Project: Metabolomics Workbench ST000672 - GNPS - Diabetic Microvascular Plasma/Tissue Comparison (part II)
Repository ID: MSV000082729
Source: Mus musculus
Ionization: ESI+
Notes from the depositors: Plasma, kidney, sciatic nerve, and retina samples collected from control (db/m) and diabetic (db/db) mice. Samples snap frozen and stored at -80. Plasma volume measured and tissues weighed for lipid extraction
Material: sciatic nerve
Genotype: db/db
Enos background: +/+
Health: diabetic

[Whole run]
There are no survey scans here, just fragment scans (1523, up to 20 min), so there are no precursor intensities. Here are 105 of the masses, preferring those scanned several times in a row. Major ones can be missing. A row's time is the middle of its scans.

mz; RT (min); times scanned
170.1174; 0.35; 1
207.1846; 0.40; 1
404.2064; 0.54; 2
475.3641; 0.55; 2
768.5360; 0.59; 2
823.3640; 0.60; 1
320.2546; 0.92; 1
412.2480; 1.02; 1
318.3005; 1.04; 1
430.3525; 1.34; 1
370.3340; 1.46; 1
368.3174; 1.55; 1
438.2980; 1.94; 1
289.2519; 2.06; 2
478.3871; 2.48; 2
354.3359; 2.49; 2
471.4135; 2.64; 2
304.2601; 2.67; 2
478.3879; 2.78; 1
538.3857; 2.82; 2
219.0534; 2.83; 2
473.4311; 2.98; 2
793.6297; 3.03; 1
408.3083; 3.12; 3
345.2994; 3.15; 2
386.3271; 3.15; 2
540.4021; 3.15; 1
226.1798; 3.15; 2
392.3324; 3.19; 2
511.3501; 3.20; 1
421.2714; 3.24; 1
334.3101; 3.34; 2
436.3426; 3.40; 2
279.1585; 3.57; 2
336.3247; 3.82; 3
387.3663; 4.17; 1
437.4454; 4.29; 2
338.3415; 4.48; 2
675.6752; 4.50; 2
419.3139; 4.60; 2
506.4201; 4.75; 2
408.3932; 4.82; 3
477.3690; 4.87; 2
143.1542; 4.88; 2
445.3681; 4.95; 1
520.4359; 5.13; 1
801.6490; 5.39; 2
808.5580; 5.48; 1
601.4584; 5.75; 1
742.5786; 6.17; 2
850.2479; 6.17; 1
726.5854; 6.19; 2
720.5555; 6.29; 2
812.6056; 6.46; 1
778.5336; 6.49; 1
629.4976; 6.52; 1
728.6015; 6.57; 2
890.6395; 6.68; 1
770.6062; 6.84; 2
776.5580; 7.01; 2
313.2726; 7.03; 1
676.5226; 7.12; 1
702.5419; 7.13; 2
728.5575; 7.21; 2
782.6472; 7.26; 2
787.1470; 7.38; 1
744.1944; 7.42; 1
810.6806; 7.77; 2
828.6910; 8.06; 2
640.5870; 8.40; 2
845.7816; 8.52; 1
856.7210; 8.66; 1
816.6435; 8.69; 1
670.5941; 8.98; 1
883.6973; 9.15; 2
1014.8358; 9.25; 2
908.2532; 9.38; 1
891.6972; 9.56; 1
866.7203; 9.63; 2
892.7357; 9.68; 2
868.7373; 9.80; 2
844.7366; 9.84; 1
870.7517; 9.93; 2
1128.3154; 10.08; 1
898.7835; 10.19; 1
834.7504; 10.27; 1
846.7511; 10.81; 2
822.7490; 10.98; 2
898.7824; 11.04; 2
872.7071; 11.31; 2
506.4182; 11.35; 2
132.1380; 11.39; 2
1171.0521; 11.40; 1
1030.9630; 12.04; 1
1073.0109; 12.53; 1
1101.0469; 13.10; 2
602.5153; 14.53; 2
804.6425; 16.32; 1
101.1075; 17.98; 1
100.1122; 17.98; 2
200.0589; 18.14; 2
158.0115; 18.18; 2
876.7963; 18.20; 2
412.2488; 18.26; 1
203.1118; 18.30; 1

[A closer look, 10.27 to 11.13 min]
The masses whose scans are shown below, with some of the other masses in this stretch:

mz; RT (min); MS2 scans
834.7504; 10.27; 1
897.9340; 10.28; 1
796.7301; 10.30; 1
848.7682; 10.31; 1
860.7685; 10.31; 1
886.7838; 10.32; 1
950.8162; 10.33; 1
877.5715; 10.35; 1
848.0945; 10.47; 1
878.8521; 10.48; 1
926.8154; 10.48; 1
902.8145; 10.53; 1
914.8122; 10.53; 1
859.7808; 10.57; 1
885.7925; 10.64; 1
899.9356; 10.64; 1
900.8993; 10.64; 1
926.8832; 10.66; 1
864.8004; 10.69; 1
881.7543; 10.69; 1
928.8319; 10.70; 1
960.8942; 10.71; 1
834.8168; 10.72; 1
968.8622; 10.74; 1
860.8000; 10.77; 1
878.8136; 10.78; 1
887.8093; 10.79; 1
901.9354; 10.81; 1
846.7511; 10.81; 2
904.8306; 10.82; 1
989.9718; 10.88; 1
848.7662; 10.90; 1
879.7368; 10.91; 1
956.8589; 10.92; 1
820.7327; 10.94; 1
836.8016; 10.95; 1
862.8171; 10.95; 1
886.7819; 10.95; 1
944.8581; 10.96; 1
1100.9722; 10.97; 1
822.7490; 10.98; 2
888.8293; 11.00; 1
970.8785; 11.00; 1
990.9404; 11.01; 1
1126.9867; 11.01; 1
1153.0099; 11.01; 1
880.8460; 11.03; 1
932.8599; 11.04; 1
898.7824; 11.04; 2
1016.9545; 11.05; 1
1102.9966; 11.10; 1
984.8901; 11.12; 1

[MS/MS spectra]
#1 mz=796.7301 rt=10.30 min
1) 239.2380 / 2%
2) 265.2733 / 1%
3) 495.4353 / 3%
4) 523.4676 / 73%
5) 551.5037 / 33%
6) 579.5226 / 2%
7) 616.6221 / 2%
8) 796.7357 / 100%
Tentative composition C49H98NO6+. This scan alone may not settle the call.

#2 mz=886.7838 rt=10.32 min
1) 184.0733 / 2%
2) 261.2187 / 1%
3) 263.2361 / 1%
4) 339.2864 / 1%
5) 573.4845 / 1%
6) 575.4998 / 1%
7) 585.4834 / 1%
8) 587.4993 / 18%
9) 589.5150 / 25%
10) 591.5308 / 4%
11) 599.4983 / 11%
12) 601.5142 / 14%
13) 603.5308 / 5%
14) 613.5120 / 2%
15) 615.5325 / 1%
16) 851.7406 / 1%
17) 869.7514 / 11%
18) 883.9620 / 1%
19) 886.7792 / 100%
Composition C56H104NO6+; not identified further. Confidence 1.00. Class: Glycerolipids.
Peaks:
- m/z 886.7792 C56H104NO6+ precursor
- m/z 615.5325 C40H71O4+
- m/z 603.5308 C39H71O4+
- m/z 601.5142 C39H69O4+
- m/z 591.5308 C38H71O4+
- m/z 589.5150 C38H69O4+
- m/z 587.4993 C38H67O4+
- m/z 575.4998 C37H67O4+
- m/z 573.4845 C37H65O4+

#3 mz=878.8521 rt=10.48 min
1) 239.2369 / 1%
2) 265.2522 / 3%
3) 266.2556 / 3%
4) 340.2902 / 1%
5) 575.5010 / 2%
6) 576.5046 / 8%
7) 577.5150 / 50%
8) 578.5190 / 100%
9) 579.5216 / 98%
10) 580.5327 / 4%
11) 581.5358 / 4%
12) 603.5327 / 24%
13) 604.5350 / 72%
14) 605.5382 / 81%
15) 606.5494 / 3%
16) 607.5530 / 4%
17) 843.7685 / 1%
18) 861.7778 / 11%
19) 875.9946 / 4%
Tentative composition C56H112NO5+. Some main peaks are unassigned, so the spectrum may be mixed.

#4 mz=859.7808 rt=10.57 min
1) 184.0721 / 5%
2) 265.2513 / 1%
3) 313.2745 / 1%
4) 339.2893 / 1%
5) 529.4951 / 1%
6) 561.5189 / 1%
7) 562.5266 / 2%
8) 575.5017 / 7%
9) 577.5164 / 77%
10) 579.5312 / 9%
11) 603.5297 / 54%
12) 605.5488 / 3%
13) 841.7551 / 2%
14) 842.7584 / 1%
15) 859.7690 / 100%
C55H103O6+; most likely C55H102O6 as [M+H]+. No structure assigned. Confidence 0.99. Class: Glycerolipids.
Peaks:
- m/z 859.7690 C55H103O6+ precursor
- m/z 603.5297 C39H71O4+
- m/z 579.5312 C37H71O4+
- m/z 577.5164 C37H69O4+
- m/z 575.5017 C37H67O4+

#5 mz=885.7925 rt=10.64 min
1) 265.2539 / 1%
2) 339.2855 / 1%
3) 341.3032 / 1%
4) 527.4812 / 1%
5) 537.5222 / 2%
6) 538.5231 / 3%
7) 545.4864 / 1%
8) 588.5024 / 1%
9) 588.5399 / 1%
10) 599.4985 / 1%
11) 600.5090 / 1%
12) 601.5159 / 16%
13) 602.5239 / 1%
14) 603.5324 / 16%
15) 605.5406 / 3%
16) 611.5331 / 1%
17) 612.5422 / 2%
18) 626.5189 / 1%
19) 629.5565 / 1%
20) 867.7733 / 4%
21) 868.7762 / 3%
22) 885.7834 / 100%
Tentative composition C57H105O6+.
Peaks:
- m/z 885.7834 C57H105O6+ precursor
- m/z 867.7733 C57H103O5+ (H2O lost)
- m/z 603.5324 C39H71O4+
- m/z 601.5159 C39H69O4+
- m/z 537.5222 C35H69O3+
- m/z 527.4812 C36H63O2+
- m/z 341.3032 C21H41O3+

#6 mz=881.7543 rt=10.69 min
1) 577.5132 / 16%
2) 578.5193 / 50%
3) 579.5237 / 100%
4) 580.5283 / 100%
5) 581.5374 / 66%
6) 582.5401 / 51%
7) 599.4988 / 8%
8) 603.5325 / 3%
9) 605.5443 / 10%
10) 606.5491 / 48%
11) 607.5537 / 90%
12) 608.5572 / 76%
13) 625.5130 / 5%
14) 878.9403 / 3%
Tentative composition C55H102NaO6+. Another ion of the same compound would help confirm this.

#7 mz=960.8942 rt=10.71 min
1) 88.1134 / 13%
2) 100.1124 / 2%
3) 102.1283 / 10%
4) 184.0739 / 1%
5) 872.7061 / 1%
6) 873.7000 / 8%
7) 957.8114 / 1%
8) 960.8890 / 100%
Tentative composition C61H118NO6+.

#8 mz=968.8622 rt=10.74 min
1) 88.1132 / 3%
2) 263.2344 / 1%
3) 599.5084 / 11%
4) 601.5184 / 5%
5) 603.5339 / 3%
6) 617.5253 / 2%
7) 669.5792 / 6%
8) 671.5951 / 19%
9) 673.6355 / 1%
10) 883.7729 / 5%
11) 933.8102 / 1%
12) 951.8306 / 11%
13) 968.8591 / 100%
Composition C62H114NO6+; not identified further. Confidence 0.97. Class: Glycerolipids.
Peaks:
- m/z 968.8591 C62H114NO6+ precursor
- m/z 951.8306 C62H111O6+ (NH3 lost)
- m/z 883.7729 C57H103O6+ (C5H11N lost)
- m/z 673.6355 C41H85O6+
- m/z 671.5951 C44H79O4+
- m/z 669.5792 C44H77O4+
- m/z 603.5339 C39H71O4+
- m/z 601.5184 C39H69O4+

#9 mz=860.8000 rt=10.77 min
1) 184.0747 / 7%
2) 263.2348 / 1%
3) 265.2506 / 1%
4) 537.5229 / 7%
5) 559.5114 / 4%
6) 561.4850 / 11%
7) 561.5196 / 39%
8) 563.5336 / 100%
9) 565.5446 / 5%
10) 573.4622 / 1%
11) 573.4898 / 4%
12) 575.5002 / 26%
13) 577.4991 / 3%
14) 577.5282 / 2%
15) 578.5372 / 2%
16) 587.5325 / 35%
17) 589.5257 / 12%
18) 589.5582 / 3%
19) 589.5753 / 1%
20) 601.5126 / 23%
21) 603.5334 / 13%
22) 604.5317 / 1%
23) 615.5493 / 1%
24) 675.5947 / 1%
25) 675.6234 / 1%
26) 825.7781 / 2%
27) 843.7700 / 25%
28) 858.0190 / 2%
Composition C55H106NO5+; not identified further.

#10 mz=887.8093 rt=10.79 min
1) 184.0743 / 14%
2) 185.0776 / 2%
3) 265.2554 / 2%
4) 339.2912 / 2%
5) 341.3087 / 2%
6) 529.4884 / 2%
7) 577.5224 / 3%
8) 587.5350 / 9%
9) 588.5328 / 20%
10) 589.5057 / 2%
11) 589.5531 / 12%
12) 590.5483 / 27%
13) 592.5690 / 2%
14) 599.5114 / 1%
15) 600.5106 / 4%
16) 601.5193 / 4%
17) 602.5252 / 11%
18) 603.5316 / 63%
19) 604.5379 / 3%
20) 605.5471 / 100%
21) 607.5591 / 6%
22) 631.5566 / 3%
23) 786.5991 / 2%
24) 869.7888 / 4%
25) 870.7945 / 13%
C57H107O6+; most likely C57H106O6 as [M+H]+. No structure assigned. Confidence 0.89. Class: Glycerolipids. This scan alone may not settle the call.
Peaks:
- m/z 605.5471 C39H73O4+
- m/z 603.5316 C39H71O4+
- m/z 602.5252 C39H70O4+•
- m/z 589.5531 C39H73O3+
- m/z 587.5350 C39H71O3+

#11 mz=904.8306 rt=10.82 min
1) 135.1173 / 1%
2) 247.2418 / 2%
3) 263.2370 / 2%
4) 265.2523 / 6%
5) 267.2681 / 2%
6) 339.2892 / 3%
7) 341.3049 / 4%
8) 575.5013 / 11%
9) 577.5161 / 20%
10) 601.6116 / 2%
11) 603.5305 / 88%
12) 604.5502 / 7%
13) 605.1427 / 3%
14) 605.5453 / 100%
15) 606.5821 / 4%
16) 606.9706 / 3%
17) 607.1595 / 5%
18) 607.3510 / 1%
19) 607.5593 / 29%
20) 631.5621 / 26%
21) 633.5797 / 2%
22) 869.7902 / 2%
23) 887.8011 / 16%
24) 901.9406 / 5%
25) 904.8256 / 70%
Elutes with scan 10, and the two masses fit one molecule, C57H106O6, as [M+H]+ there and [M+NH4]+ here. Lipid: TG 54:2 (C57H106O6, [M+NH4]+).
Peaks:
- m/z 904.8256 C57H110NO6+ precursor
- m/z 887.8011 C57H107O6+ (NH3 lost)
- m/z 631.5621 C41H75O4+
- m/z 605.5453 C39H73O4+
- m/z 604.5502 C35H74NO6+
- m/z 603.5305 C39H71O4+
- m/z 577.5161 C37H69O4+
- m/z 575.5013 C37H67O4+
- m/z 265.2523 C18H33O+

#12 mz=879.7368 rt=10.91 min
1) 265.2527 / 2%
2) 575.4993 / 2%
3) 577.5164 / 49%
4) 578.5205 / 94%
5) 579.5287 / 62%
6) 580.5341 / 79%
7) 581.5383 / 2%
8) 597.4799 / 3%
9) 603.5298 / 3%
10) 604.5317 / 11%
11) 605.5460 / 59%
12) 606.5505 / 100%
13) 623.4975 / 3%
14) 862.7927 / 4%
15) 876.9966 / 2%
Tentative composition C57H99O6+. Another ion of the same compound would help confirm this.

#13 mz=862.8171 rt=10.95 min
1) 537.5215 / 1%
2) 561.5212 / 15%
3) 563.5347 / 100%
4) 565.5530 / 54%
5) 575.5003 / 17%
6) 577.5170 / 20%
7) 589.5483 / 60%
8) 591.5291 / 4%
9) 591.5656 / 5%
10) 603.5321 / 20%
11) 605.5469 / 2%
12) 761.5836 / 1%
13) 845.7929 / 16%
Tentative composition C55H108NO5+. Another ion of the same compound would help confirm this.

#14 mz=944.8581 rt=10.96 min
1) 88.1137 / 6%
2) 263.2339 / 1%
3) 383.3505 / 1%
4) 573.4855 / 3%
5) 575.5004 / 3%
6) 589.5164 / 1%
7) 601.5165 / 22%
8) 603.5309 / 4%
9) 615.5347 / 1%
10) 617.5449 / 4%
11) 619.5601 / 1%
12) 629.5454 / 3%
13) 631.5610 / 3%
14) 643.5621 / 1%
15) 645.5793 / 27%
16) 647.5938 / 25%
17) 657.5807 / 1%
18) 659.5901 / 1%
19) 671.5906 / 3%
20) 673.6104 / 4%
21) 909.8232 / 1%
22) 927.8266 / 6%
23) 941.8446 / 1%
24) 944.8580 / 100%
Composition C60H114NO6+; not identified further. Confidence 0.99. Class: Glycerolipids.
Peaks:
- m/z 944.8580 C60H114NO6+ precursor
- m/z 673.6104 C44H81O4+
- m/z 647.5938 C42H79O4+
- m/z 645.5793 C42H77O4+
- m/z 643.5621 C42H75O4+
- m/z 631.5610 C41H75O4+
- m/z 629.5454 C41H73O4+
- m/z 603.5309 C39H71O4+
- m/z 601.5165 C39H69O4+
- m/z 575.5004 C37H67O4+
- m/z 573.4855 C37H65O4+

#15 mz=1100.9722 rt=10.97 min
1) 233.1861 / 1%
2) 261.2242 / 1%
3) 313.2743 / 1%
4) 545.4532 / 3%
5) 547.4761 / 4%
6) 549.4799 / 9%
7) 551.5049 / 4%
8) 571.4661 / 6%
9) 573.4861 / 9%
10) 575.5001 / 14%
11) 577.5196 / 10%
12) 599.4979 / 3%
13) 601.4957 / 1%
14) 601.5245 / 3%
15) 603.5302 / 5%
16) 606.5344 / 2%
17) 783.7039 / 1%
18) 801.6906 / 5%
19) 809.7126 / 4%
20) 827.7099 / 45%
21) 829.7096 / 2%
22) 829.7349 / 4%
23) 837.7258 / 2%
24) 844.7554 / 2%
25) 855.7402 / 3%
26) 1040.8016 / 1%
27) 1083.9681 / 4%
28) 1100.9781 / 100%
Tentative composition C69H130NO8+.

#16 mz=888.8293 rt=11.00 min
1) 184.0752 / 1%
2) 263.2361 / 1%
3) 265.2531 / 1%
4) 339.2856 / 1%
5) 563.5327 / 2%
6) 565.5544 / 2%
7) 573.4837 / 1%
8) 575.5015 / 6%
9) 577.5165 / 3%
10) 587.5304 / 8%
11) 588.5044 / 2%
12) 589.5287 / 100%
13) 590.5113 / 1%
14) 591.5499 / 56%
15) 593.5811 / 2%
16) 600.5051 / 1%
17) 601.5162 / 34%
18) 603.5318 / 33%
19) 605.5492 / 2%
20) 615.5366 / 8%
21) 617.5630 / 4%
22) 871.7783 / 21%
Composition C57H110NO5+; not identified further. This scan alone may not settle the call. Some main peaks are unassigned, so the spectrum may be mixed.

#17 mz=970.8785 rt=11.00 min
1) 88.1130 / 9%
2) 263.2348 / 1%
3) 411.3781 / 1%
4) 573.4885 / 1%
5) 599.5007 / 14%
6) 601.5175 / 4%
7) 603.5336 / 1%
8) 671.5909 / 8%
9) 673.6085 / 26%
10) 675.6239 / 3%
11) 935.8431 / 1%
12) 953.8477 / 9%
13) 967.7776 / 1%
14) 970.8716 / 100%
Composition C62H116NO6+; not identified further. Confidence 0.99.
Peaks:
- m/z 970.8716 C62H116NO6+ precursor
- m/z 953.8477 C62H113O6+ (NH3 lost)
- m/z 675.6239 C44H83O4+
- m/z 673.6085 C44H81O4+
- m/z 601.5175 C39H69O4+
- m/z 599.5007 C39H67O4+

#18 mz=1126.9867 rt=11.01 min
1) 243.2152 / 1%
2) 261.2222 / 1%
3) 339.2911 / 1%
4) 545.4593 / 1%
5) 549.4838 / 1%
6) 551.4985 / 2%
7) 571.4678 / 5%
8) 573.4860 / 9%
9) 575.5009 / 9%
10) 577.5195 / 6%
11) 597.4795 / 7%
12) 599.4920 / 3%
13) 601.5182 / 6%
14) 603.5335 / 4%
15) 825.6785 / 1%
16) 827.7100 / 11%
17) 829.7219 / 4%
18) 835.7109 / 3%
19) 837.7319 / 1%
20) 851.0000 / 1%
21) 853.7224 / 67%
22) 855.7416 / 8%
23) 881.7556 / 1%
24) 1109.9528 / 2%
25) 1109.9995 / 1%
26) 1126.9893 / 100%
Tentative composition C71H132NO8+. Confidence 0.67.
Peaks:
- m/z 1126.9893 C71H132NO8+ precursor
- m/z 855.7416 C55H99O6+
- m/z 853.7224 C55H97O6+
- m/z 829.7219 C53H97O6+
- m/z 827.7100 C53H95O6+

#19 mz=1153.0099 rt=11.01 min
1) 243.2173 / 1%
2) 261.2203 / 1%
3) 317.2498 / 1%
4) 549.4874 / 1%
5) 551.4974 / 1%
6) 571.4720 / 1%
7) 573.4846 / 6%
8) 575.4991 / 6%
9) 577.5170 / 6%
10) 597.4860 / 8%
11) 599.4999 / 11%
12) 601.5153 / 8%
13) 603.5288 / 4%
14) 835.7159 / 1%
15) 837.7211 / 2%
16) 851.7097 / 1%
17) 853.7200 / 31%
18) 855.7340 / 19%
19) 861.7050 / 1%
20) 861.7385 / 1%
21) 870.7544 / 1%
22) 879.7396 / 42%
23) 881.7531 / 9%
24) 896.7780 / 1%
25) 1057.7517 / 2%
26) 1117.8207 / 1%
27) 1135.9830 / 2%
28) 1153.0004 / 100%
Composition C73H134NO8+; not identified further. Confidence 0.98. Class: Glycerolipids.
Peaks:
- m/z 1153.0004 C73H134NO8+ precursor
- m/z 881.7531 C57H101O6+
- m/z 879.7396 C57H99O6+
- m/z 855.7340 C54H97NO6+•
- m/z 853.7200 C54H95NO6+•
- m/z 837.7211 C51H97O8+

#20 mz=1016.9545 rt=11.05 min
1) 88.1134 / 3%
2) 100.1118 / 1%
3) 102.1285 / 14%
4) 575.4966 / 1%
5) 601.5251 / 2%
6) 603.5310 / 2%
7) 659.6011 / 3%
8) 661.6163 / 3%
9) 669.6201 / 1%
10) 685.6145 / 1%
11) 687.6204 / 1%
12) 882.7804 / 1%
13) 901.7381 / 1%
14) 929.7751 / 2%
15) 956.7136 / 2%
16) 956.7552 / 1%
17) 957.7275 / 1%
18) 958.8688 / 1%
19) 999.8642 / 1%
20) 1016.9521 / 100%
Tentative composition C65H126NO6+. Confidence 0.84. Class: Glycerolipids.
Peaks:
- m/z 1016.9521 C65H126NO6+ precursor
- m/z 661.6163 C43H81O4+
- m/z 659.6011 C43H79O4+
- m/z 603.5310 C39H71O4+

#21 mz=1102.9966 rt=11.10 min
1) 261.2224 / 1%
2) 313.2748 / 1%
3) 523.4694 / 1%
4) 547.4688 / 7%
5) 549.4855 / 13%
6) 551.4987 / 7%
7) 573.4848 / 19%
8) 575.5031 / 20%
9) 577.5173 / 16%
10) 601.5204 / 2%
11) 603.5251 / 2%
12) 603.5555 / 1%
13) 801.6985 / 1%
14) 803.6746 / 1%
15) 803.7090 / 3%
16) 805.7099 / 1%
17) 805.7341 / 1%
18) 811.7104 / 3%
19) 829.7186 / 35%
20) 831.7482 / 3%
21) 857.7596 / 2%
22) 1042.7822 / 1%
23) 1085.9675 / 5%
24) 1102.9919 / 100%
Tentative composition C69H132NO8+.

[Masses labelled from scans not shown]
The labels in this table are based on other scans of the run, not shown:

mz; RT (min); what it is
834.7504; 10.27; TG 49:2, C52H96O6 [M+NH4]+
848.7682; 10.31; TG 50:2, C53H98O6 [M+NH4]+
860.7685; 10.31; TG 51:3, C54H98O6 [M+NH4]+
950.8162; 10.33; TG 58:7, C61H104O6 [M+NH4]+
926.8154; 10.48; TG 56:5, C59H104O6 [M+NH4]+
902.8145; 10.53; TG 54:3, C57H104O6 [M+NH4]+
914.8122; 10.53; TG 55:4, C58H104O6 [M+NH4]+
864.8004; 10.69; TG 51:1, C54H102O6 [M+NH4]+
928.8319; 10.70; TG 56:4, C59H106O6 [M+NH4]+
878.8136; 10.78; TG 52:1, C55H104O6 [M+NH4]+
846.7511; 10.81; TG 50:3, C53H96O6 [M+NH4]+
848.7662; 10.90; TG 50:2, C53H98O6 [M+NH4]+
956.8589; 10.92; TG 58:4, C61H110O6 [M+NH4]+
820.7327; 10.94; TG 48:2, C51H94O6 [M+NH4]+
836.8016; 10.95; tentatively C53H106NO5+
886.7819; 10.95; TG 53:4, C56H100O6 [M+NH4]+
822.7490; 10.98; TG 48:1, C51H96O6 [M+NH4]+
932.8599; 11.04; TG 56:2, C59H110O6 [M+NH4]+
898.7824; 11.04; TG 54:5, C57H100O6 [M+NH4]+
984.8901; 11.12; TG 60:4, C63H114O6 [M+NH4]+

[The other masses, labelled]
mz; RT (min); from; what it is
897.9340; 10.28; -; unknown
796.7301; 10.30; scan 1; tentatively C49H98NO6+
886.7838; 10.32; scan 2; C56H104NO6+
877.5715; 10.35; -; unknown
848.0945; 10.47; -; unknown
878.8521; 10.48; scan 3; tentatively C56H112NO5+ (the spectrum may be mixed)
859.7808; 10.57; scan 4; probably C55H102O6 [M+H]+
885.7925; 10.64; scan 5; tentatively C57H105O6+
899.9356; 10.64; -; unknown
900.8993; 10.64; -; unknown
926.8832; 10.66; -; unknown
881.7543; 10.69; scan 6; tentatively C55H102NaO6+
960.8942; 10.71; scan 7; tentatively C61H118NO6+
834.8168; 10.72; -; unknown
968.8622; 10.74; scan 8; C62H114NO6+
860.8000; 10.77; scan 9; probably C55H106NO5+
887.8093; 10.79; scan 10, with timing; probably [M+H]+ of the molecule that gives 904.8306 (TG 54:2)
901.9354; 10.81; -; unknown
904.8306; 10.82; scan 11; TG 54:2, C57H106O6 [M+NH4]+
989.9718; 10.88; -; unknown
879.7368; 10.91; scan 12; tentatively C57H99O6+
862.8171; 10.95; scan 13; tentatively C55H108NO5+
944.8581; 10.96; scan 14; C60H114NO6+
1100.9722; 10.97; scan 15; tentatively C69H130NO8+
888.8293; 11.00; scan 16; probably C57H110NO5+ (the spectrum may be mixed)
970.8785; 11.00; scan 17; C62H116NO6+
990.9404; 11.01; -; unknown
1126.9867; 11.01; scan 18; tentatively C71H132NO8+
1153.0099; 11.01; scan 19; C73H134NO8+
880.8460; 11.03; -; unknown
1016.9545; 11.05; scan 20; tentatively C65H126NO6+
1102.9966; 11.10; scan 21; tentatively C69H132NO8+

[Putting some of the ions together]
- At 10.82 min, 2 masses probably come from one molecule, TG 54:2 (C57H106O6): 904.8306 [M+NH4]+ and 887.8093 [M+H]+.